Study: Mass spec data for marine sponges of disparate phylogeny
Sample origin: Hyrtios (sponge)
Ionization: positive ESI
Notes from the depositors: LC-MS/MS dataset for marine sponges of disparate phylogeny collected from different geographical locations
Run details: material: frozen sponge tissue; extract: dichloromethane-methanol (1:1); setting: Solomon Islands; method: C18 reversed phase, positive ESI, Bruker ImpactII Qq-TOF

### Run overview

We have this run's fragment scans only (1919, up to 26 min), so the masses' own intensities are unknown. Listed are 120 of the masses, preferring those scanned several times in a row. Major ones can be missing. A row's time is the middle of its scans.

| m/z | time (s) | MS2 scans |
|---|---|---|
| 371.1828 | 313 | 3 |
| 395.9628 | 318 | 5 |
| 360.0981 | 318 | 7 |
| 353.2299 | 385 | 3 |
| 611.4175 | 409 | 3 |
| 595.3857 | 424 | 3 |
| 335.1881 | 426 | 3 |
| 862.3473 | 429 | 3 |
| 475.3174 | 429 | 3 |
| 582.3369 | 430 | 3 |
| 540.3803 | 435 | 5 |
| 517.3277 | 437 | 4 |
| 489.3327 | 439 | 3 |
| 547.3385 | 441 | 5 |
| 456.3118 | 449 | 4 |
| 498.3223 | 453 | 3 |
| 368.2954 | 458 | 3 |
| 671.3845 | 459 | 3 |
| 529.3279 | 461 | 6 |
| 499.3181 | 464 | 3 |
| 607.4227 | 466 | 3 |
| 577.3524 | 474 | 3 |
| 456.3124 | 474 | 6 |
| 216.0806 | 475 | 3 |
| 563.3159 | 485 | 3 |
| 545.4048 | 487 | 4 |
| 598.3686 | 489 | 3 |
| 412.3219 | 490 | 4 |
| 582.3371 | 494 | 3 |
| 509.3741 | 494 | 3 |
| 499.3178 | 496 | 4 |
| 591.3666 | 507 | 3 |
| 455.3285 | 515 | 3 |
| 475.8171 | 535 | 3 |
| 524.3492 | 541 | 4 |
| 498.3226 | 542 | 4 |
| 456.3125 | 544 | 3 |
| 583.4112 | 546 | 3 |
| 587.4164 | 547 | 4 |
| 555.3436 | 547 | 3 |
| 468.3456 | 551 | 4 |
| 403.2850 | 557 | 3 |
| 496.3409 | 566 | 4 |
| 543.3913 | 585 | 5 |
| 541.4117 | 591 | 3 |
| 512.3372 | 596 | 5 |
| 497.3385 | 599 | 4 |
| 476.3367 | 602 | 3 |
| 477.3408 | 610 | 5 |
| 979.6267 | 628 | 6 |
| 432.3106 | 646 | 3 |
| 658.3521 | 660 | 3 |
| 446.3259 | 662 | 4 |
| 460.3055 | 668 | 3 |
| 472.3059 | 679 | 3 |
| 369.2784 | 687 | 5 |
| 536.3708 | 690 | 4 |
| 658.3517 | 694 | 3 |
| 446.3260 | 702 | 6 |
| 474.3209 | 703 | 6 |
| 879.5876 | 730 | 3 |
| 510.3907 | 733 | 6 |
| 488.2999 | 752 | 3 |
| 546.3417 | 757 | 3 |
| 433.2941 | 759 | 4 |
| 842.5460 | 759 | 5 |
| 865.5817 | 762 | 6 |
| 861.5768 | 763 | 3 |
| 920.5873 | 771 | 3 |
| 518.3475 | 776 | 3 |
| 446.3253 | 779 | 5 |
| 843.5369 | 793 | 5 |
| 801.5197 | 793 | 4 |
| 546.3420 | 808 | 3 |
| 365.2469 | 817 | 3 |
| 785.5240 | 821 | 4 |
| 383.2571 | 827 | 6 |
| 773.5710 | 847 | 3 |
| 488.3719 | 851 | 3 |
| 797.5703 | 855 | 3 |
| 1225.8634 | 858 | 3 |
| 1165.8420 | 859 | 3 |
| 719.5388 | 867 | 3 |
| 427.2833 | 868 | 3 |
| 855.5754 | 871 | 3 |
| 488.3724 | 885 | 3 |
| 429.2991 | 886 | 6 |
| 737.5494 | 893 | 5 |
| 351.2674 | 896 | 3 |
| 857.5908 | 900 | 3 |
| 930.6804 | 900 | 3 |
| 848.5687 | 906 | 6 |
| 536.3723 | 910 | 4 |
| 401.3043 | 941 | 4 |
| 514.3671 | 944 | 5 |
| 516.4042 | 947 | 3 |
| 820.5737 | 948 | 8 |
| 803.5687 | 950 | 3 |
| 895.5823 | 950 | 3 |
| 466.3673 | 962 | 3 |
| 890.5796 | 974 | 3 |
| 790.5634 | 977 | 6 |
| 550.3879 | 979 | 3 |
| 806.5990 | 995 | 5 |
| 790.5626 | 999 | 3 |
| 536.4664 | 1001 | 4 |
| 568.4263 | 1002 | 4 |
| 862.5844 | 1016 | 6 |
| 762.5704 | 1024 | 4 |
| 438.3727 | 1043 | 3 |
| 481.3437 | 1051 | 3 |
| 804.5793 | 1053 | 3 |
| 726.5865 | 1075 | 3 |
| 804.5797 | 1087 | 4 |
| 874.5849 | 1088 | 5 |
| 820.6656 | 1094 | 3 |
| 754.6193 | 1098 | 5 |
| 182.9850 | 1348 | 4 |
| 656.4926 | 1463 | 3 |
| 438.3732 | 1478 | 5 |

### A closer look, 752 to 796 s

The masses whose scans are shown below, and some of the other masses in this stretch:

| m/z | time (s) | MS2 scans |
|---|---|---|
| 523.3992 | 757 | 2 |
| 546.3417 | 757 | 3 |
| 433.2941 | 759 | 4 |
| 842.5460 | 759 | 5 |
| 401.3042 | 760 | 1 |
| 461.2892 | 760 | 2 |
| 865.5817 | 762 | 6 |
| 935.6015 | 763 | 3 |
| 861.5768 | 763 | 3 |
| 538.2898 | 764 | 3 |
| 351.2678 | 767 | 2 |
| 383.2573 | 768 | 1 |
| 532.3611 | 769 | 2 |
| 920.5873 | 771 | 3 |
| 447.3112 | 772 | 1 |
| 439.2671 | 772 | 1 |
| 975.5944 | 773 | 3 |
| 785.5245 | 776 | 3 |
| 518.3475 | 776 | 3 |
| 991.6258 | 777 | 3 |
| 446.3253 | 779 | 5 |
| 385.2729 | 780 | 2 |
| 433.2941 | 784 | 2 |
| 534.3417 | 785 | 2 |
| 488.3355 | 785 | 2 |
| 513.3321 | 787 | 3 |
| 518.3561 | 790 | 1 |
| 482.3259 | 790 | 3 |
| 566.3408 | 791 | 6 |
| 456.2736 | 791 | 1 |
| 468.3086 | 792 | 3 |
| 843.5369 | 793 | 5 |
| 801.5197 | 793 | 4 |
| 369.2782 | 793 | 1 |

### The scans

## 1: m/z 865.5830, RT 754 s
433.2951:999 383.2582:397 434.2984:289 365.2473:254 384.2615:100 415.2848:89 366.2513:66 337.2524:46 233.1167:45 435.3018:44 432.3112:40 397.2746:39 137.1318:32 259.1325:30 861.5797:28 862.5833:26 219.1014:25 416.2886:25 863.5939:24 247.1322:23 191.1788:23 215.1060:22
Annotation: Composition C52H81O10+; not identified further. Estimated probability 0.98.
Fragment ions:
- 433.2951 = C26H41O5+
- 415.2848 = C26H39O4+
- 383.2582 = C25H35O3+
- 365.2473 = C25H33O2+
- 337.2524 = C24H33O+
- 233.1167 = C14H17O3+

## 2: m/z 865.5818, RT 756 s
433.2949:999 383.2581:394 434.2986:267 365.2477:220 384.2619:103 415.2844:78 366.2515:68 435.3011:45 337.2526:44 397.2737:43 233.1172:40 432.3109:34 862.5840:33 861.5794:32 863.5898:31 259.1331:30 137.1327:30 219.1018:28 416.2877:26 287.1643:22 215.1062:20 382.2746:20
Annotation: Composition C52H81O10+; not identified further. Estimated probability 0.98.
Fragment ions:
- 433.2949 = C26H41O5+
- 415.2844 = C26H39O4+
- 397.2737 = C26H37O3+
- 383.2581 = C25H35O3+
- 365.2477 = C25H33O2+
- 337.2526 = C24H33O+

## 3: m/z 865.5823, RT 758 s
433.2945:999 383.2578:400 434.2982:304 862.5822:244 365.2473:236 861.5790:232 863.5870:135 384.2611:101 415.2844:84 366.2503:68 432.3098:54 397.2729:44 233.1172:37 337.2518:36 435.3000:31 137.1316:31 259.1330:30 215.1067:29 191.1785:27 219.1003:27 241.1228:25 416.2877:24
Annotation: Composition C52H81O10+; not identified further. Estimated probability 0.98.
Fragment ions:
- 433.2945 = C26H41O5+
- 415.2844 = C26H39O4+
- 397.2729 = C26H37O3+
- 383.2578 = C25H35O3+
- 365.2473 = C25H33O2+

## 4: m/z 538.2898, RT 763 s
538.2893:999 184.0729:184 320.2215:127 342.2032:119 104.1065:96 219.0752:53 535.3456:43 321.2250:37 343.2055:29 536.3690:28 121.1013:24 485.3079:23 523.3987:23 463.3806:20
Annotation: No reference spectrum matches. No confident formula. Fragments with one fitting formula: 121.1013 C9H13+, 104.1065 C5H14NO+.

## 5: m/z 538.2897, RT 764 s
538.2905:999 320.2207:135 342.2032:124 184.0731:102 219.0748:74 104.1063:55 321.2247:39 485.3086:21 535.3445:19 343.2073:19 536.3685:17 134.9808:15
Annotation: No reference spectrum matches. Candidate ion formulas, none certain: C26H46NNaO7P+, score 0.31. Fragments with one fitting formula: 104.1063 C5H14NO+.

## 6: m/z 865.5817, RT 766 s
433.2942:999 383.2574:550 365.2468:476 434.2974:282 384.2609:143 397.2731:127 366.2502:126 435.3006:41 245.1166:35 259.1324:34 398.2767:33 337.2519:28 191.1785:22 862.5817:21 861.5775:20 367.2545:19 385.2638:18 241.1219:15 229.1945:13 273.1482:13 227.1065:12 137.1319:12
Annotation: Composition C52H81O10+; not identified further. Estimated probability 0.98.
Fragment ions:
- 433.2942 = C26H41O5+
- 397.2731 = C26H37O3+
- 383.2574 = C25H35O3+
- 365.2468 = C25H33O2+

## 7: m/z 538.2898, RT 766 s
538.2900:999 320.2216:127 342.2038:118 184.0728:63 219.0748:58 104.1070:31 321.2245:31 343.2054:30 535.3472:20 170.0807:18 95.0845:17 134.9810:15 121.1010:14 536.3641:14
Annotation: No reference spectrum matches. Candidate ion formulas, none certain: C30H40N3O6+, score 0.12. Fragments with one fitting formula: 121.1010 C9H13+, 104.1070 C5H14NO+, 95.0845 C7H11+.

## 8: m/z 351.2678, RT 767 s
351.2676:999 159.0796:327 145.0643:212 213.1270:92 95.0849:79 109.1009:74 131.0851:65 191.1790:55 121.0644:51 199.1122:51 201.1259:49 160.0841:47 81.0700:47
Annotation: Composition C25H35O+; not identified further. Estimated probability 0.99.
Fragment ions:
- 351.2676 = C25H35O+ (precursor)
- 213.1270 = C15H17O+
- 201.1259 = C14H17O+
- 199.1122 = C14H15O+
- 159.0796 = C11H11O+
- 145.0643 = C10H9O+
- 131.0851 = C10H11+
- 121.0644 = C8H9O+
- 109.1009 = C8H13+
- 95.0849 = C7H11+
- 81.0700 = C6H9+

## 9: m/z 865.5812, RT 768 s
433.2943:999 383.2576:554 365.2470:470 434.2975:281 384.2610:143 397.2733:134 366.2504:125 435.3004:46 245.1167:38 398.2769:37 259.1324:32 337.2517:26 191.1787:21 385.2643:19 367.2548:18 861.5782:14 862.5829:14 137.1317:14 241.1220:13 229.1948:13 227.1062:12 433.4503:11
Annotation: Composition C52H81O10+; not identified further. Estimated probability 0.98.
Fragment ions:
- 433.2943 = C26H41O5+
- 397.2733 = C26H37O3+
- 383.2576 = C25H35O3+
- 365.2470 = C25H33O2+

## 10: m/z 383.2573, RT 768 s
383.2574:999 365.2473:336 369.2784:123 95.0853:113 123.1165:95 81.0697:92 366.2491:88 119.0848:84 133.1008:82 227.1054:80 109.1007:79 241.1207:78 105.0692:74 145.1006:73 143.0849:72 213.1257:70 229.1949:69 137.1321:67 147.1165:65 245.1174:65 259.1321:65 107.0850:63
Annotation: Composition C25H35O3+; not identified further. May be an in-source fragment. Estimated probability 0.92.
Fragment ions:
- 383.2574 = C25H35O3+ (precursor)
- 365.2473 = C25H33O2+
- 259.1321 = C16H19O3+
- 245.1174 = C15H17O3+
- 241.1207 = C16H17O2+
- 229.1949 = C17H25+
- 227.1054 = C15H15O2+
- 147.1165 = C11H15+
- 145.1006 = C11H13+
- 143.0849 = C11H11+
- 137.1321 = C10H17+
- 133.1008 = C10H13+
- 123.1165 = C9H15+
- 119.0848 = C9H11+
- 109.1007 = C8H13+
- 107.0850 = C8H11+
- 105.0692 = C8H9+
- 95.0853 = C7H11+
- 81.0697 = C6H9+

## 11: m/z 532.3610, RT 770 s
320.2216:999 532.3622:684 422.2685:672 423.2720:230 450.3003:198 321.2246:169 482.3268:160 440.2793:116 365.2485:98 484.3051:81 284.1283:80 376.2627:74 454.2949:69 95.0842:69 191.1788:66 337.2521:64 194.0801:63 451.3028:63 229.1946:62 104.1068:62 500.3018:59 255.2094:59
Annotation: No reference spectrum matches. No confident formula. Fragments with one fitting formula: 104.1068 C5H14NO+.

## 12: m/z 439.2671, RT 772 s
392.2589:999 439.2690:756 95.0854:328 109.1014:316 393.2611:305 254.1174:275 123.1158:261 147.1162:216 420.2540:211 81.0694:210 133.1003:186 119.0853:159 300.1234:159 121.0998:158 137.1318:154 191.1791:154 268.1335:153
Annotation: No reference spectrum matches. No confident formula. Fragments with one fitting formula: 147.1162 C11H15+, 137.1318 C10H17+, 133.1003 C10H13+, 123.1158 C9H15+, 119.0853 C9H11+, 109.1014 C8H13+, 95.0854 C7H11+, 81.0694 C6H9+.

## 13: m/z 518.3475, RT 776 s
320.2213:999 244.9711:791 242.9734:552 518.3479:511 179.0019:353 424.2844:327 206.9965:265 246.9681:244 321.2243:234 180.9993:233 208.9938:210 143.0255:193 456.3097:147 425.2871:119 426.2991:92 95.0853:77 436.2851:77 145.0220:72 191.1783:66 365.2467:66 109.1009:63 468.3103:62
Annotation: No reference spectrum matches. No confident formula. Fragments with one fitting formula: 109.1009 C8H13+, 95.0853 C7H11+.

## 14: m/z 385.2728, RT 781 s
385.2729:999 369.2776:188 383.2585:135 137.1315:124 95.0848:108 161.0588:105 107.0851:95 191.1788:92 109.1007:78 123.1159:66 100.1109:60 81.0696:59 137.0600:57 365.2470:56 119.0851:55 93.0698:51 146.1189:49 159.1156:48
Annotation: Composition C25H37O3+; not identified further. Estimated probability 0.92.
Fragment ions:
- 385.2729 = C25H37O3+ (precursor)
- 161.0588 = C10H9O2+
- 159.1156 = C12H15+
- 137.1315 = C10H17+
- 137.0600 = C8H9O2+
- 123.1159 = C9H15+
- 119.0851 = C9H11+
- 109.1007 = C8H13+
- 107.0851 = C8H11+
- 95.0848 = C7H11+
- 93.0698 = C7H9+
- 81.0696 = C6H9+

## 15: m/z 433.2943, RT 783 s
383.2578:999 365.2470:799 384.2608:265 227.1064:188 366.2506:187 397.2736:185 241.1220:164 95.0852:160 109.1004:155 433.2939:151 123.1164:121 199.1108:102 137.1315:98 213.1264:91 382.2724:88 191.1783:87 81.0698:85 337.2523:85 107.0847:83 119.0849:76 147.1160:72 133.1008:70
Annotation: Ion C26H41O5+, likely [M+H]+ of C26H40O5; structure open. Estimated probability 0.91.
Fragment ions:
- 433.2939 = C26H41O5+ (precursor)
- 397.2736 = C26H37O3+
- 383.2578 = C25H35O3+
- 365.2470 = C25H33O2+
- 337.2523 = C24H33O+
- 227.1064 = C15H15O2+
- 213.1264 = C15H17O+
- 199.1108 = C14H15O+
- 147.1160 = C11H15+
- 137.1315 = C10H17+
- 133.1008 = C10H13+
- 123.1164 = C9H15+
- 119.0849 = C9H11+
- 109.1004 = C8H13+
- 107.0847 = C8H11+
- 95.0852 = C7H11+
- 81.0698 = C6H9+

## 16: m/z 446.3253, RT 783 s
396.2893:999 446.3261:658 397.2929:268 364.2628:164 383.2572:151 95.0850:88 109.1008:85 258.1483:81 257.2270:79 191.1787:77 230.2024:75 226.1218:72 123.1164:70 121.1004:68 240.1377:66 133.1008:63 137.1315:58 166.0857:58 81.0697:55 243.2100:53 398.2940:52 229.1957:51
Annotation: Composition C27H44NO4+; not identified further. Estimated probability 1.00. Class: Steroids and steroid derivatives.
Fragment ions:
- 446.3261 = C27H44NO4+ (precursor)
- 396.2893 = C26H38NO2+
- 383.2572 = C25H35O3+
- 364.2628 = C25H34NO+
- 258.1483 = C16H20NO2+
- 257.2270 = C19H29+
- 243.2100 = C18H27+
- 240.1377 = C16H18NO+
- 229.1957 = C17H25+
- 226.1218 = C15H16NO+
- 166.0857 = C9H12NO2+
- 137.1315 = C10H17+
- 133.1008 = C10H13+
- 123.1164 = C9H15+
- 121.1004 = C9H13+
- 109.1008 = C8H13+
- 95.0850 = C7H11+
- 81.0697 = C6H9+

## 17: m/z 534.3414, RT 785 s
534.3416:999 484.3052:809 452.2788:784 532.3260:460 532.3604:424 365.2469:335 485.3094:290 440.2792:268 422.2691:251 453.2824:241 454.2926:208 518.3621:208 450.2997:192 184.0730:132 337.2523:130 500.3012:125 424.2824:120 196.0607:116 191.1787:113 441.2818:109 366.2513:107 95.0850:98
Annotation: Ion C30H48NO7+, likely [M+H]+ of C30H47NO7; structure open. Estimated probability 0.88.
Fragment ions:
- 534.3416 = C30H48NO7+ (precursor)
- 500.3012 = C29H42NO6+
- 484.3052 = C29H42NO5+
- 454.2926 = C28H40NO4+
- 452.2788 = C28H38NO4+
- 450.2997 = C29H40NO3+
- 440.2792 = C27H38NO4+
- 424.2824 = C27H38NO3+
- 422.2691 = C27H36NO3+
- 337.2523 = C24H33O+
- 196.0607 = C9H10NO4+
- 95.0850 = C7H11+

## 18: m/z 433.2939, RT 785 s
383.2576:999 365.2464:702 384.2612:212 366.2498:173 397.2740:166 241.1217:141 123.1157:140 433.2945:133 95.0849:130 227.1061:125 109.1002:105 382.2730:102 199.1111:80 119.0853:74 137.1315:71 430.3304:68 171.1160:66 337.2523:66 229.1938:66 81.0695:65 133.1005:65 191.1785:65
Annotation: Ion C26H41O5+, likely [M+H]+ of C26H40O5; structure open. Estimated probability 0.91.
Fragment ions:
- 433.2945 = C26H41O5+ (precursor)
- 397.2740 = C26H37O3+
- 383.2576 = C25H35O3+
- 365.2464 = C25H33O2+
- 337.2523 = C24H33O+
- 229.1938 = C17H25+
- 227.1061 = C15H15O2+
- 199.1111 = C14H15O+
- 171.1160 = C13H15+
- 137.1315 = C10H17+
- 133.1005 = C10H13+
- 123.1157 = C9H15+
- 119.0853 = C9H11+
- 109.1002 = C8H13+
- 95.0849 = C7H11+
- 81.0695 = C6H9+

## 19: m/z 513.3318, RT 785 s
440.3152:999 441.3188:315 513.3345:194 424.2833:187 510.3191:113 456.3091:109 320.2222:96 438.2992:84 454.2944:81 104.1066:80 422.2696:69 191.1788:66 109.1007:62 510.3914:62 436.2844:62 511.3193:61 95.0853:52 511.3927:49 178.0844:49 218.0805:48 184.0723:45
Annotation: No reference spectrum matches. No confident formula. Fragments with one fitting formula: 109.1007 C8H13+, 104.1066 C5H14NO+, 95.0853 C7H11+.

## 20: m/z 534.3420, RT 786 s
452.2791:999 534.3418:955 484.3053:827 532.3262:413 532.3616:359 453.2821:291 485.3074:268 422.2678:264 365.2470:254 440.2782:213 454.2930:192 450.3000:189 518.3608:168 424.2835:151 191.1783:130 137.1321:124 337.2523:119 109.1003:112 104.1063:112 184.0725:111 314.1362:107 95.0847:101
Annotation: Ion C30H48NO7+, likely [M+H]+ of C30H47NO7; structure open. Estimated probability 0.88.
Fragment ions:
- 534.3418 = C30H48NO7+ (precursor)
- 484.3053 = C29H42NO5+
- 454.2930 = C28H40NO4+
- 452.2791 = C28H38NO4+
- 450.3000 = C29H40NO3+
- 440.2782 = C27H38NO4+
- 424.2835 = C27H38NO3+
- 422.2678 = C27H36NO3+
- 337.2523 = C24H33O+
- 314.1362 = C15H22O7+•
- 137.1321 = C10H17+
- 109.1003 = C8H13+
- 104.1063 = C5H14NO+
- 95.0847 = C7H11+

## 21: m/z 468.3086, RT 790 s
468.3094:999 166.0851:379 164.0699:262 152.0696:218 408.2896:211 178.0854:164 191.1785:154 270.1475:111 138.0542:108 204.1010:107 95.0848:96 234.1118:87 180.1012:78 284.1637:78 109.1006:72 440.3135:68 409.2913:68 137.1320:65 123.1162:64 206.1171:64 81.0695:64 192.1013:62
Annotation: Ion C29H42NO4+, likely [M+H]+ of C29H41NO4; structure open. Estimated probability 0.76. Class: Prenol lipids.
Fragment ions:
- 468.3094 = C29H42NO4+ (precursor)
- 440.3135 = C28H42NO3+
- 408.2896 = C27H38NO2+
- 284.1637 = C18H22NO2+
- 270.1475 = C17H20NO2+
- 234.1118 = C13H16NO3+
- 206.1171 = C12H16NO2+
- 204.1010 = C12H14NO2+
- 192.1013 = C11H14NO2+
- 180.1012 = C10H14NO2+
- 178.0854 = C10H12NO2+
- 166.0851 = C9H12NO2+
- 164.0699 = C9H10NO2+
- 152.0696 = C8H10NO2+
- 138.0542 = C7H8NO2+
- 137.1320 = C10H17+
- 123.1162 = C9H15+
- 109.1006 = C8H13+
- 95.0848 = C7H11+
- 81.0695 = C6H9+

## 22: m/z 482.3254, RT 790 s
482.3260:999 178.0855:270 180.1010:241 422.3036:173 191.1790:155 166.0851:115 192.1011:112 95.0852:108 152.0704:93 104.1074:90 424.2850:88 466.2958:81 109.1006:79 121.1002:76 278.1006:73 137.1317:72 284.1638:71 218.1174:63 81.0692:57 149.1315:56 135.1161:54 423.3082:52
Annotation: Composition C30H44NO4+; not identified further. Estimated probability 0.93.
Fragment ions:
- 482.3260 = C30H44NO4+ (precursor)
- 466.2958 = C29H40NO4+
- 424.2850 = C27H38NO3+
- 422.3036 = C28H40NO2+
- 284.1638 = C18H22NO2+
- 218.1174 = C13H16NO2+
- 192.1011 = C11H14NO2+
- 180.1010 = C10H14NO2+
- 178.0855 = C10H12NO2+
- 166.0851 = C9H12NO2+
- 152.0704 = C8H10NO2+
- 149.1315 = C11H17+
- 137.1317 = C10H17+
- 135.1161 = C10H15+
- 121.1002 = C9H13+
- 109.1006 = C8H13+
- 104.1074 = C5H14NO+
- 95.0852 = C7H11+
- 81.0692 = C6H9+

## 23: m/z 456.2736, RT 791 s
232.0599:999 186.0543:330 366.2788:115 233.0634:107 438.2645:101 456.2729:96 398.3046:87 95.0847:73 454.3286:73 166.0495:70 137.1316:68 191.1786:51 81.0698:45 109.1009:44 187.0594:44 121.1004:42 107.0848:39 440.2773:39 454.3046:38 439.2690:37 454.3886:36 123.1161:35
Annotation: Ion formula probably C27H38NO5+. Estimated probability 0.66.
Fragment ions:
- 456.2729 = C27H38NO5+ (precursor)
- 438.2645 = C27H36NO4+
- 366.2788 = C25H36NO+
- 232.0599 = C12H10NO4+
- 186.0543 = C11H8NO2+
- 166.0495 = C8H8NO3+
- 137.1316 = C10H17+
- 121.1004 = C9H13+
- 109.1009 = C8H13+
- 95.0847 = C7H11+
- 81.0698 = C6H9+

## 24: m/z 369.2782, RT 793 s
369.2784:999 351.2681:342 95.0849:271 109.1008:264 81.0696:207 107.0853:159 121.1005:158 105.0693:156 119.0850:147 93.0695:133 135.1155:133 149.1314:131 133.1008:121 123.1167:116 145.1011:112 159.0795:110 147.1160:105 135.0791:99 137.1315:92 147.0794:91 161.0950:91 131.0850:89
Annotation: Composition C25H37O2+; not identified further. Estimated probability 1.00.
Fragment ions:
- 369.2784 = C25H37O2+ (precursor)
- 351.2681 = C25H35O+
- 161.0950 = C11H13O+
- 159.0795 = C11H11O+
- 149.1314 = C11H17+
- 147.1160 = C11H15+
- 147.0794 = C10H11O+
- 145.1011 = C11H13+
- 137.1315 = C10H17+
- 135.1155 = C10H15+
- 135.0791 = C9H11O+
- 133.1008 = C10H13+
- 131.0850 = C10H11+
- 123.1167 = C9H15+
- 121.1005 = C9H13+
- 119.0850 = C9H11+
- 109.1008 = C8H13+
- 107.0853 = C8H11+
- 105.0693 = C8H9+
- 95.0849 = C7H11+
- 93.0695 = C7H9+
- 81.0696 = C6H9+

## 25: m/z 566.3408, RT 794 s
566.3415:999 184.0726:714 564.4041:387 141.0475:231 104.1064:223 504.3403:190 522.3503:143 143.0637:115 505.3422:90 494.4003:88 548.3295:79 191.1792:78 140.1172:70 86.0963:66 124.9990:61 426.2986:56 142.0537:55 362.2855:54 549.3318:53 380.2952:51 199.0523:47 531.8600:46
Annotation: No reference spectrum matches. No confident formula. Mass differences fit H2O to 548.3295, CO2 to 522.3503. Fragments with one fitting formula: 140.1172 C7H14N3+, 104.1064 C5H14NO+, 86.0963 C5H12N+.

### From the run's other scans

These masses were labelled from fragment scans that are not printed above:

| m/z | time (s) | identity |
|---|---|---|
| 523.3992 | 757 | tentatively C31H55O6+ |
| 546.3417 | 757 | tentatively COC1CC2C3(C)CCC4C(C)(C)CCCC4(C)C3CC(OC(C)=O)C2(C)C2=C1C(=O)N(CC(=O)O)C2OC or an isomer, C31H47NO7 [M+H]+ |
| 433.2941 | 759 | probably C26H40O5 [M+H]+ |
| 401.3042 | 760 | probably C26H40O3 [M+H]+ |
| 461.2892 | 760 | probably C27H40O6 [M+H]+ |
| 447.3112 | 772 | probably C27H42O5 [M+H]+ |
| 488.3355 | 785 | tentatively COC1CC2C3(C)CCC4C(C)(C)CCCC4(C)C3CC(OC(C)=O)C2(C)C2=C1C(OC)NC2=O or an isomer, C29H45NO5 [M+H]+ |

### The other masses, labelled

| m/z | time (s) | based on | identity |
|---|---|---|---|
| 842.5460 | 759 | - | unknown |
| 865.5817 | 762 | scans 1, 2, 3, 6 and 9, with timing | probably [2M+H]+ of the molecule that gives 433.2941 (C26H40O5) |
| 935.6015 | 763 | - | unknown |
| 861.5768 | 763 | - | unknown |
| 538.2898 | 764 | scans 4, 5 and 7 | unknown |
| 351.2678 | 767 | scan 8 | C25H35O+ |
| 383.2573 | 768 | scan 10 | C25H35O3+ |
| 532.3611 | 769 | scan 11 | unknown |
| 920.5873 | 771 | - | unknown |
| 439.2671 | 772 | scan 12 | unknown |
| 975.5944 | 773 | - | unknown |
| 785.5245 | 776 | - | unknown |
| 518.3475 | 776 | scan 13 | unknown |
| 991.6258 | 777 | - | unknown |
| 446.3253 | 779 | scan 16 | C27H44NO4+ |
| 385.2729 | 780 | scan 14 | C25H37O3+ |
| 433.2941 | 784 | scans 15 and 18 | probably C26H40O5 [M+H]+ |
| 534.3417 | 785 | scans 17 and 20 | probably C30H47NO7 [M+H]+ |
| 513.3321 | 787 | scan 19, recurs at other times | unknown (perhaps background, or a peak's tail) |
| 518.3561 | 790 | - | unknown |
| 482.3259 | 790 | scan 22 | C30H44NO4+ |
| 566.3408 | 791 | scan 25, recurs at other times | unknown (perhaps background, or a peak's tail) |
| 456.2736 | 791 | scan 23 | tentatively C27H38NO5+ |
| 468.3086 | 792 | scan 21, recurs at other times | probably C29H41NO4 [M+H]+ (perhaps background, or a peak's tail) |
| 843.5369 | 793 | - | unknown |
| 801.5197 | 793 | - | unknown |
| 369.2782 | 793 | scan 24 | C25H37O2+ |

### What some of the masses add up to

- At 759 s, 2 masses probably come from one molecule, C26H40O5: 433.2941 [M+H]+ and 865.5817 [2M+H]+.